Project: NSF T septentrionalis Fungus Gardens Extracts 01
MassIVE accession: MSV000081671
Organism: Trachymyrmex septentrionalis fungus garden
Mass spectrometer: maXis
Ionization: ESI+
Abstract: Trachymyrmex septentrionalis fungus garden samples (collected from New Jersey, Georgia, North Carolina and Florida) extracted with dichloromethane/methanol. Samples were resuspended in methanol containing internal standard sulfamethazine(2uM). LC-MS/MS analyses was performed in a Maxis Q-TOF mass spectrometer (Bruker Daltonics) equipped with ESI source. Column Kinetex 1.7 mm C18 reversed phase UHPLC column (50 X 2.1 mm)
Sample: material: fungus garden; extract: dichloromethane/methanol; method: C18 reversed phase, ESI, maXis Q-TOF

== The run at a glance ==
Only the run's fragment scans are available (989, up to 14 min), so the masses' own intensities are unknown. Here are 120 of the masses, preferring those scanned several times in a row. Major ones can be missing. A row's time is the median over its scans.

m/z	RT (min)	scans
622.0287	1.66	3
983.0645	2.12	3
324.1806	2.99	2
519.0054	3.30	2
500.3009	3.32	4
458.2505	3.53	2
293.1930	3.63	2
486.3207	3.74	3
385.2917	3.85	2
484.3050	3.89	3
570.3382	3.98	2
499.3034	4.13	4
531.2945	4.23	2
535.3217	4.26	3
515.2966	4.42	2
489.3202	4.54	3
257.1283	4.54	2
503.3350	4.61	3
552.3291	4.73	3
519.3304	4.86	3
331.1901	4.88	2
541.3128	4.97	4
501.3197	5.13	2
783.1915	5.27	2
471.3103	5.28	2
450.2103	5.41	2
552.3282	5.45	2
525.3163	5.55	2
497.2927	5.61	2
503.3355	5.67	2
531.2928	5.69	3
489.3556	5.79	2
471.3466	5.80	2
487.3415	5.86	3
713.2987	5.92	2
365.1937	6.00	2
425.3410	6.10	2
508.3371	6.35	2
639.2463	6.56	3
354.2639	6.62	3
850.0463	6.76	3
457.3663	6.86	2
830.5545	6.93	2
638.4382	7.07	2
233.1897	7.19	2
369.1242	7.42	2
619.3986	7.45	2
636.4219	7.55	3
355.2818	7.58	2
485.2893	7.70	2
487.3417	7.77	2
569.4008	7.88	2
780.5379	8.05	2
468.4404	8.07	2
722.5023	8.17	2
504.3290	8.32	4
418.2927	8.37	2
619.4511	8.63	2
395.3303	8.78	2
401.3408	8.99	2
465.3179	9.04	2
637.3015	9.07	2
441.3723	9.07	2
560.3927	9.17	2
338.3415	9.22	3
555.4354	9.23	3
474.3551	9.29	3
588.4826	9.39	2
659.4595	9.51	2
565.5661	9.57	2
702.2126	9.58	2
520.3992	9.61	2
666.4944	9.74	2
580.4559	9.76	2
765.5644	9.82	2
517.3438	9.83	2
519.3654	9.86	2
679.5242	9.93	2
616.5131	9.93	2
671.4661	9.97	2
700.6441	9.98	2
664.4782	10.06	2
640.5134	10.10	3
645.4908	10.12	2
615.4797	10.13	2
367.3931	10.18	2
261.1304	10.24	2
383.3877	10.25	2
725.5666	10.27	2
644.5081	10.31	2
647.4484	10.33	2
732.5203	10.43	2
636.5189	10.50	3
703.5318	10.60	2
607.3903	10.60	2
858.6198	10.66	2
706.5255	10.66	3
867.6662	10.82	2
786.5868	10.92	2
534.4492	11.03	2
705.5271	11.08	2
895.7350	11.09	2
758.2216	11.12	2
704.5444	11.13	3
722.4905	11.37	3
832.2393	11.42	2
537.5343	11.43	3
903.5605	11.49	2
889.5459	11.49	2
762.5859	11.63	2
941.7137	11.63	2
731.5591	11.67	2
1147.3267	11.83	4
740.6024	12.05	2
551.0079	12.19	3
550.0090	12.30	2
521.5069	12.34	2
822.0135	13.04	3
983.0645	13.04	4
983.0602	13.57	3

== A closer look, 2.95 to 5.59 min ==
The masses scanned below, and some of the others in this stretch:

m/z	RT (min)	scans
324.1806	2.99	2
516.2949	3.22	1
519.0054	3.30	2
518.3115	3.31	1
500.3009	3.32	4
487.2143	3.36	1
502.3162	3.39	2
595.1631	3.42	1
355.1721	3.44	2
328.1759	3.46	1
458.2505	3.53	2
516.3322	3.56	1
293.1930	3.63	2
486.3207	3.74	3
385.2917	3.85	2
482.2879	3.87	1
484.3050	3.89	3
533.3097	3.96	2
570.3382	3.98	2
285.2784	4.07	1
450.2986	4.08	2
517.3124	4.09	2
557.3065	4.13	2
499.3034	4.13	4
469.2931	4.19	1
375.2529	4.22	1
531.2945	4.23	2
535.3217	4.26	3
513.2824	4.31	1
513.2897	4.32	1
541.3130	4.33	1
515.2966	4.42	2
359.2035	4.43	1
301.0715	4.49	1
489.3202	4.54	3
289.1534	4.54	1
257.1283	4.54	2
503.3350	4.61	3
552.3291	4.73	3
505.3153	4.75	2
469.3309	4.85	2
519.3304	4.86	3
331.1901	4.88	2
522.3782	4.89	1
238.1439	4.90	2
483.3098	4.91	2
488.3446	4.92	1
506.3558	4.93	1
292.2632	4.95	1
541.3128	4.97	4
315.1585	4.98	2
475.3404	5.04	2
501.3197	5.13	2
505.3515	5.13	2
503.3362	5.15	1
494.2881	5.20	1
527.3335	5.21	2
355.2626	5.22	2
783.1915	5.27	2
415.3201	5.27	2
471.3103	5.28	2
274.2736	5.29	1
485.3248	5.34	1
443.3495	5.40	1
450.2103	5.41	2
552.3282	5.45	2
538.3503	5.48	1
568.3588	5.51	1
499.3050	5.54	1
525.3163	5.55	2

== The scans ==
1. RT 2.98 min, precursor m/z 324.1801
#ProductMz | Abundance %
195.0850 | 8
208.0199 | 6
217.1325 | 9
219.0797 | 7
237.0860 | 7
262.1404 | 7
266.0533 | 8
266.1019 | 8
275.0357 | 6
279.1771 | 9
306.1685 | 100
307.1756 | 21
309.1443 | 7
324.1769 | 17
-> Ion formula probably C17H26NO5+.
Peak formulas, by exact mass:
- 266.1019: C13H16NO5+ loss of C4H10
- 306.1685: C17H24NO4+ loss of H2O
- 324.1769: C17H26NO5+ precursor

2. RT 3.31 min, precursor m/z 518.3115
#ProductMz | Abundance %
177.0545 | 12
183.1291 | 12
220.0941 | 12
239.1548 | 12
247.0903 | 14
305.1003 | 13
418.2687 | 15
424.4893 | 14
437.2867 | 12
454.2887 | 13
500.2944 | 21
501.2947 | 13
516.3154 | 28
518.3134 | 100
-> Ion formula probably C29H44NO7+. This ion alone may not settle the call.

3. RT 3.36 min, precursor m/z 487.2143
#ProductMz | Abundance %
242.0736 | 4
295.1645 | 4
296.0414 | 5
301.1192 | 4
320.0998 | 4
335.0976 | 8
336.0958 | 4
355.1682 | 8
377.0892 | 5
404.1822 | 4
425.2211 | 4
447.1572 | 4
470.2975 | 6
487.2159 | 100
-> Ion formula probably C21H36NaO11+. A better scan would help confirm this.

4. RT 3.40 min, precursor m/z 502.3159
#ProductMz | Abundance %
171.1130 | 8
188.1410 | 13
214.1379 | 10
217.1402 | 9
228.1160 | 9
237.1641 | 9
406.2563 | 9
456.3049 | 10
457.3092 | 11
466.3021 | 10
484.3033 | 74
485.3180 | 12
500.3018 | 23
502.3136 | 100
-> Ion formula probably C29H44NO6+.

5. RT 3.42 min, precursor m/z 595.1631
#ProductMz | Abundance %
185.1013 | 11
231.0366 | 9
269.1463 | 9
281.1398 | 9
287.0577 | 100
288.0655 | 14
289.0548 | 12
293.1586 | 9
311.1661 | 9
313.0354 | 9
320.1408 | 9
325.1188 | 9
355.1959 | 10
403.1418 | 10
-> Ion formula probably C27H31O15+.

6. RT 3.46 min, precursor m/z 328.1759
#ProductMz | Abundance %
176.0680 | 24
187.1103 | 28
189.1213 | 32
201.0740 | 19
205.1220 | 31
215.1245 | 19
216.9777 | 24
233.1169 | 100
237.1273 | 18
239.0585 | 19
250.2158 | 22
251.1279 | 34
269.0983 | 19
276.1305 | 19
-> Ion formula probably C16H26NO6+.

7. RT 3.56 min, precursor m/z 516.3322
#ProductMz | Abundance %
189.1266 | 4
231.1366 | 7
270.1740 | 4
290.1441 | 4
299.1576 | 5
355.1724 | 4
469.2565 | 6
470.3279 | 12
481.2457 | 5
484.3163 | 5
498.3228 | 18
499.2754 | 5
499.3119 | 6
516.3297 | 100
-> Ion formula probably C30H46NO6+.

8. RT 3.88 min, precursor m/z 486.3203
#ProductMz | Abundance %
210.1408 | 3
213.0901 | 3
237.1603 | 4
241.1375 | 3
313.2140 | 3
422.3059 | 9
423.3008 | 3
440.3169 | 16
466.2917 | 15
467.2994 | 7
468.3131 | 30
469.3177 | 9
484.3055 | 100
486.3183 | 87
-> Ion formula probably C29H44NO5+.

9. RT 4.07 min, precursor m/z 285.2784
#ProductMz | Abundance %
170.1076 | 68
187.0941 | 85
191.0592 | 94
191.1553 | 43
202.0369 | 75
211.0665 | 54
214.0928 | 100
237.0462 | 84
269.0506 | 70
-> Ion formula probably C18H37O2+. Some main peaks are unassigned, so the spectrum may be mixed.

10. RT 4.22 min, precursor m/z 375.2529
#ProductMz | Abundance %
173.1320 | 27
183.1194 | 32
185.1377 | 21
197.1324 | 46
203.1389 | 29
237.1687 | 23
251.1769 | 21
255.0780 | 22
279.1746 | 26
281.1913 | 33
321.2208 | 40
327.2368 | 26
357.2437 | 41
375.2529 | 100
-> The ion is C23H35O4+. Some main peaks are unassigned, so the spectrum may be mixed.

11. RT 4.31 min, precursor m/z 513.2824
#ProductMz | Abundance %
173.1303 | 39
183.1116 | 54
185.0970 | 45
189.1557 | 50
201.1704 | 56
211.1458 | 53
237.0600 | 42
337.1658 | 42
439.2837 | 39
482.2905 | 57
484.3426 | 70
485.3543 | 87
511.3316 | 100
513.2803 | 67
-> Ion formula probably C28H42NaO7+. Some main peaks are unassigned, so the spectrum may be mixed.

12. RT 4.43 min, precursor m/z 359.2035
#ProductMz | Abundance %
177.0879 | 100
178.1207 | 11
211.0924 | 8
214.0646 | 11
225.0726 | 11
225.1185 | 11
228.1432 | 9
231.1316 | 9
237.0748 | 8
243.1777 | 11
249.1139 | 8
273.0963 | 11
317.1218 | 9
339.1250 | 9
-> Ion formula probably C14H27N6O5+. This ion alone may not settle the call.
Peak formulas, by exact mass:
- 177.0879: C7H9N6+
- 225.1185: C6H17N4O5+

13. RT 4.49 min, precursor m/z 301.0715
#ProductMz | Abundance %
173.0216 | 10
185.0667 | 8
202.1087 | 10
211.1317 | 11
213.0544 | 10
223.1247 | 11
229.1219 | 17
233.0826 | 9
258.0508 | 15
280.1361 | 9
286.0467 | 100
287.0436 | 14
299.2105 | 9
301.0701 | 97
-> Ion formula probably C16H13O6+.
Peak formulas, by exact mass:
- 213.0544: C13H9O3+ loss of C3H4O3
- 258.0508: C14H10O5+•
- 286.0467: C15H10O6+•
- 301.0701: C16H13O6+ precursor

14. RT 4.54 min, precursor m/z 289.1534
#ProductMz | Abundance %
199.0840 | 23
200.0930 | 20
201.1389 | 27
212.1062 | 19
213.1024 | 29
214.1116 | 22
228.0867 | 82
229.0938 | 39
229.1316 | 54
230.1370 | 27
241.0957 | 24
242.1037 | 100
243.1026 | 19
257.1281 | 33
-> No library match. Formula: undetermined. Mass differences fit CH4O to 257.1281, C2H4O2 to 229.1316.

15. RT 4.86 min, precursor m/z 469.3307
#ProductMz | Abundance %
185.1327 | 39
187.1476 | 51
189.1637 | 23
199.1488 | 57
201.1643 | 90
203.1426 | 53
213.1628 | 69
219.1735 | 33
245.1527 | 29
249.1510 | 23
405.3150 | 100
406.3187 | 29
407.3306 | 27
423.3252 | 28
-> The ion is C30H45O4+.
Peak formulas, by exact mass:
- 185.1327: C14H17+
- 187.1476: C14H19+
- 189.1637: C14H21+
- 199.1488: C15H19+
- 201.1643: C15H21+
- 203.1426: C14H19O+
- 213.1628: C16H21+
- 219.1735: C15H23O+
- 245.1527: C16H21O2+
- 405.3150: C29H41O+ loss of CH2O2 + H2O
- 407.3306: C29H43O+ loss of CH2O3
- 423.3252: C29H43O2+ loss of CH2O2

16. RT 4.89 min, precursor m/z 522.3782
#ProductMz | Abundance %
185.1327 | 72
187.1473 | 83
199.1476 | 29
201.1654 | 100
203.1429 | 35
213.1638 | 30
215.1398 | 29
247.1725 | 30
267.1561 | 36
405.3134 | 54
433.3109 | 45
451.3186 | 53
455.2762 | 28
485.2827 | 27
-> Ion formula probably C30H52NO6+.
Peak formulas, by exact mass:
- 185.1327: C14H17+
- 187.1473: C14H19+
- 199.1476: C15H19+
- 203.1429: C14H19O+
- 213.1638: C16H21+
- 405.3134: C29H41O+
- 433.3109: C30H41O2+
- 451.3186: C30H43O3+
Candidates for C30H48O6 [M+NH4]+, with the chance of each:
- 6beta-hydroxyhovenic acid, C=C(C)C1CCC2(C(=O)O)CCC3(C)C(CCC4C5(C)CC(O)C(O)C(C)(CO)C5C(O)CC43C)C12 (0.05)
- Roxburic acid, CC1CCC2(C(=O)O)CCC3(C)C(=CCC4C5(C)CC(O)C(O)C(C)(C)C5CC(O)C43C)C2C1(C)O (0.04)
- CC1(C)C(O)C(O)CC2(C)C1CCC1(C)C2CC=C2C3C(C(=O)O)(CCC(CO)C3(C)O)CCC21C (0.03)
- not listed (0.88)

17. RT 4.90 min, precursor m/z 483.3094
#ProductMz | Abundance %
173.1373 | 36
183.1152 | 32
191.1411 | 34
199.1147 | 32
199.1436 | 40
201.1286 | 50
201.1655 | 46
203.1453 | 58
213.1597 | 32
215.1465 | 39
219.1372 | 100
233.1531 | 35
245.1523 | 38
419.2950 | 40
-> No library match. Formula: undetermined. Mass differences fit CH2O2 + H2O to 419.2950.

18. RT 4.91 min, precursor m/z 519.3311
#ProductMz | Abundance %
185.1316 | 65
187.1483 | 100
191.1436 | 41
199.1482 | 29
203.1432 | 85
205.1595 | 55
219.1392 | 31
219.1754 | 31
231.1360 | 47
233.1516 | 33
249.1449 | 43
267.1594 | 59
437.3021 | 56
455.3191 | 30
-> The ion is C30H47O7+.
Peak formulas, by exact mass:
- 185.1316: C14H17+
- 187.1483: C14H19+
- 191.1436: C13H19O+
- 199.1482: C15H19+
- 203.1432: C14H19O+
- 205.1595: C14H21O+
- 267.1594: C15H23O4+
Candidates for C30H46O7 [M+H]+, with the chance of each:
- Presenegenin, CC1(C)CCC2(C(=O)O)CCC3(CO)C(=CCC4C5(C)CC(O)C(O)C(C)(C(=O)O)C5CCC43C)C2C1 (0.18)
- Corosin, CC1CCC2(C(=O)O)CCC3(C)C(=CCC4C5(C)CC(O)C(O)C(C)(C(=O)O)C5CCC43C)C2C1(C)O (0.06)
- CC1(C)CCC2(C(=O)O)CCC3(C)C(=CCC4C5(C)CC(O)C(O)C(C)(C(=O)O)C5CCC43C)C2C1O (0.06)
- not listed (0.70)

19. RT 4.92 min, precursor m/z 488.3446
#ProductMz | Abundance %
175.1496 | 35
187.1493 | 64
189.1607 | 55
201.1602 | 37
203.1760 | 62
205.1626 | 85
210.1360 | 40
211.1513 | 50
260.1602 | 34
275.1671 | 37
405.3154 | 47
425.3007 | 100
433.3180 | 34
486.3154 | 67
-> Ion formula probably C30H47O5+. What was isolated is the M+1 isotope of that ion.

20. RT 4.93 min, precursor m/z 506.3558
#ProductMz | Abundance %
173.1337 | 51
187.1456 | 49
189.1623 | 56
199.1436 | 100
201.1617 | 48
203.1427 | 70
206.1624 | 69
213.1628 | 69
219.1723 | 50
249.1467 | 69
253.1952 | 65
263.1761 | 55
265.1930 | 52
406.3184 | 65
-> Ion formula probably C30H49O6+. What was isolated is the M+1 isotope of that ion.

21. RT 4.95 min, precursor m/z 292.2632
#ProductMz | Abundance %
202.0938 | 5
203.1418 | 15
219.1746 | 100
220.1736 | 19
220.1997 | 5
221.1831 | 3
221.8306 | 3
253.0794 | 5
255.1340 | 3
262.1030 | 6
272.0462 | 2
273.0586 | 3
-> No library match. Ranked ion formulas (unconfirmed): C19H34NO+, score 0.29.

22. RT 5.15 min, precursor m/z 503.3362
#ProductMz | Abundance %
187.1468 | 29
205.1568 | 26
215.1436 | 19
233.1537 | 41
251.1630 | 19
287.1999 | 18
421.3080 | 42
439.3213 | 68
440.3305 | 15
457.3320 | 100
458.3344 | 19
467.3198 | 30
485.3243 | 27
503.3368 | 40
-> The ion is C30H47O6+.
Peak formulas, by exact mass:
- 215.1436: C15H19O+
- 233.1537: C15H21O2+
- 251.1630: C15H23O3+
- 287.1999: C19H27O2+
- 421.3080: C29H41O2+
- 439.3213: C29H43O3+ loss of CH2O2 + H2O
- 457.3320: C29H45O4+ loss of CH2O2
- 485.3243: C30H45O5+ loss of H2O
- 503.3368: C30H47O6+ precursor
Candidates for C30H46O6 [M+H]+, with the chance of each:
- Medicagenic acid, CC1(C)CCC2(C(=O)O)CCC3(C)C(=CCC4C5(C)CC(O)C(O)C(C)(C(=O)O)C5CCC43C)C2C1 (0.13)
- CC1CCC2(C(=O)O)CCC3(C)C(=CC(=O)C4C5(C)CC(O)C(O)C(C)(C)C5CCC43C)C2C1(C)O (0.04)
- not listed (0.83)

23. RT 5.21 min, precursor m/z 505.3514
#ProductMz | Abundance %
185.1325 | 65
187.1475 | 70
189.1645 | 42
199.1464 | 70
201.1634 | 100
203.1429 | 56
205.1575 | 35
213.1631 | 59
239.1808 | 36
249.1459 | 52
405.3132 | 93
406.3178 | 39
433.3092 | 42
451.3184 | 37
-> Likely formula C30H48O6 ([M+H]+, ion C30H49O6+).
Peak formulas, by exact mass:
- 185.1325: C14H17+
- 187.1475: C14H19+
- 189.1645: C14H21+
- 201.1634: C15H21+
- 203.1429: C14H19O+
- 205.1575: C14H21O+
- 213.1631: C16H21+
- 405.3132: C29H41O+
- 433.3092: C30H41O2+
- 451.3184: C30H43O3+ loss of 3 H2O

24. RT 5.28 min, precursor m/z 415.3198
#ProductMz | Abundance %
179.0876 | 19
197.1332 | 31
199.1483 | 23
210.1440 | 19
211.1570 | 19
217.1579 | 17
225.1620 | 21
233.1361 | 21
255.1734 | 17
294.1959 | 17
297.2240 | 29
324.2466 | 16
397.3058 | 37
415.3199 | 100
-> The ion is C27H43O3+.

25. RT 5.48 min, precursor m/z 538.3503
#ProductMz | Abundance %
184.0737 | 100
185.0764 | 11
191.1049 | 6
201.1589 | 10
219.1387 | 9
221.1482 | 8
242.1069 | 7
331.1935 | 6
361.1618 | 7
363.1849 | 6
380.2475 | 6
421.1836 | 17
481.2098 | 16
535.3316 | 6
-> Likely formula C26H52NO8P ([M+H]+, ion C26H53NO8P+). Likely class: Glycerophospholipids.
Peak formulas, by exact mass:
- 184.0737: C5H15NO4P+
- 219.1387: C14H19O2+

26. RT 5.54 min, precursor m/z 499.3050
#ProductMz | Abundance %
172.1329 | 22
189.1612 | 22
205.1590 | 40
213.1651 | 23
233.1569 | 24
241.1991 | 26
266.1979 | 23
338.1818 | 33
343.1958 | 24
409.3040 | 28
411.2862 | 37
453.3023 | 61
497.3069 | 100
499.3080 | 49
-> Ion formula probably C30H43O6+. This ion alone may not settle the call. Some main peaks are unassigned, so the spectrum may be mixed.

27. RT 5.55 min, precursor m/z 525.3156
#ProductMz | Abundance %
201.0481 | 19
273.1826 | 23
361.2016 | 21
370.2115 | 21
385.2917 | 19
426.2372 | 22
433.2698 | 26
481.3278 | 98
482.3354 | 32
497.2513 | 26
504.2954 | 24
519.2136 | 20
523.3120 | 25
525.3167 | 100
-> Ion formula probably C30H46NaO6+. A better scan would help confirm this.

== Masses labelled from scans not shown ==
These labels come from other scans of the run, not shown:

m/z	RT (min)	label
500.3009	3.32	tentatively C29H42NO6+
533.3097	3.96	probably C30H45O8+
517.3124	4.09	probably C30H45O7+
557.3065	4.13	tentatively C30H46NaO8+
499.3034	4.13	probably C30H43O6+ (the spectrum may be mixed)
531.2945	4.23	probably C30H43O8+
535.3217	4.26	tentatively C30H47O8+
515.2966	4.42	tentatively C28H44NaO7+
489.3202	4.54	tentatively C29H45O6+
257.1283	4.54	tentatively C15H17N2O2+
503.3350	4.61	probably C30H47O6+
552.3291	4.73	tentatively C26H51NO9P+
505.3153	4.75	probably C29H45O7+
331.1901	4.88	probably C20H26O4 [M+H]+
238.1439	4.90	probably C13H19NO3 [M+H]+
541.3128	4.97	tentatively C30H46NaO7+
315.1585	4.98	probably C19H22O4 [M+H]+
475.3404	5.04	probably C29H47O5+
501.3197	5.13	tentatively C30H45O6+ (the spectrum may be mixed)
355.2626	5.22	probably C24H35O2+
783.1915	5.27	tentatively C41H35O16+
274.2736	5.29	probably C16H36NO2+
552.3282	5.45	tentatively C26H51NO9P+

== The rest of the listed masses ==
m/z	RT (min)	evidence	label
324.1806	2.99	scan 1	tentatively C17H26NO5+
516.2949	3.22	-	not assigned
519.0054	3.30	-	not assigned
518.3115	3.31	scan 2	tentatively C29H44NO7+
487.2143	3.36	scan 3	tentatively C21H36NaO11+
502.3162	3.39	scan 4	tentatively C29H44NO6+
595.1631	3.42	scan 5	tentatively C27H31O15+
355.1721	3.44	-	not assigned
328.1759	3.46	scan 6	tentatively C16H26NO6+
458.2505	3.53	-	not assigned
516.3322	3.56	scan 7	tentatively C30H46NO6+
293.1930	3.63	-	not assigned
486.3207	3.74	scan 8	tentatively C29H44NO5+
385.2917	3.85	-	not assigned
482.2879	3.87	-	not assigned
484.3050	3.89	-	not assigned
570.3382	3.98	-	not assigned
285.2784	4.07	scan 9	tentatively C18H37O2+ (the spectrum may be mixed)
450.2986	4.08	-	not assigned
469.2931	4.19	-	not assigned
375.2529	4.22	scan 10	probably C23H35O4+ (the spectrum may be mixed)
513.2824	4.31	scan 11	tentatively C28H42NaO7+ (the spectrum may be mixed)
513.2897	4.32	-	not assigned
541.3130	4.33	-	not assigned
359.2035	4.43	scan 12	tentatively C14H27N6O5+
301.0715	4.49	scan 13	tentatively C16H13O6+
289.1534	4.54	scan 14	not assigned
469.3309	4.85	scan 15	C30H45O4+
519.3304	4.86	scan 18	C30H47O7+
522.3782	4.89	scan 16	tentatively C30H52NO6+
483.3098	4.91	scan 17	not assigned
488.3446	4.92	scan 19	perhaps an isotope peak of C30H47O5+
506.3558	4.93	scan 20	perhaps an isotope peak of C30H49O6+
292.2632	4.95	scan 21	not assigned
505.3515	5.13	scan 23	probably C30H48O6 [M+H]+
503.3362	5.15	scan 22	C30H47O6+
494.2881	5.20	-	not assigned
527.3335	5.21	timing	probably [M+Na]+ of the molecule that gives 505.3515 (C30H48O6)
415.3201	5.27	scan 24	probably C27H43O3+
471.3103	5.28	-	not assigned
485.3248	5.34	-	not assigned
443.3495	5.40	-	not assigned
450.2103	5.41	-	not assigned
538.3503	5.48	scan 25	probably C26H52NO8P [M+H]+
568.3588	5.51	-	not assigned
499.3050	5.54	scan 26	tentatively C30H43O6+ (the spectrum may be mixed)
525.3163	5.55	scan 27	tentatively C30H46NaO6+

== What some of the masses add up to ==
- At 5.13 min, 2 masses probably come from one molecule, C30H48O6: 505.3515 [M+H]+ and 527.3335 [M+Na]+.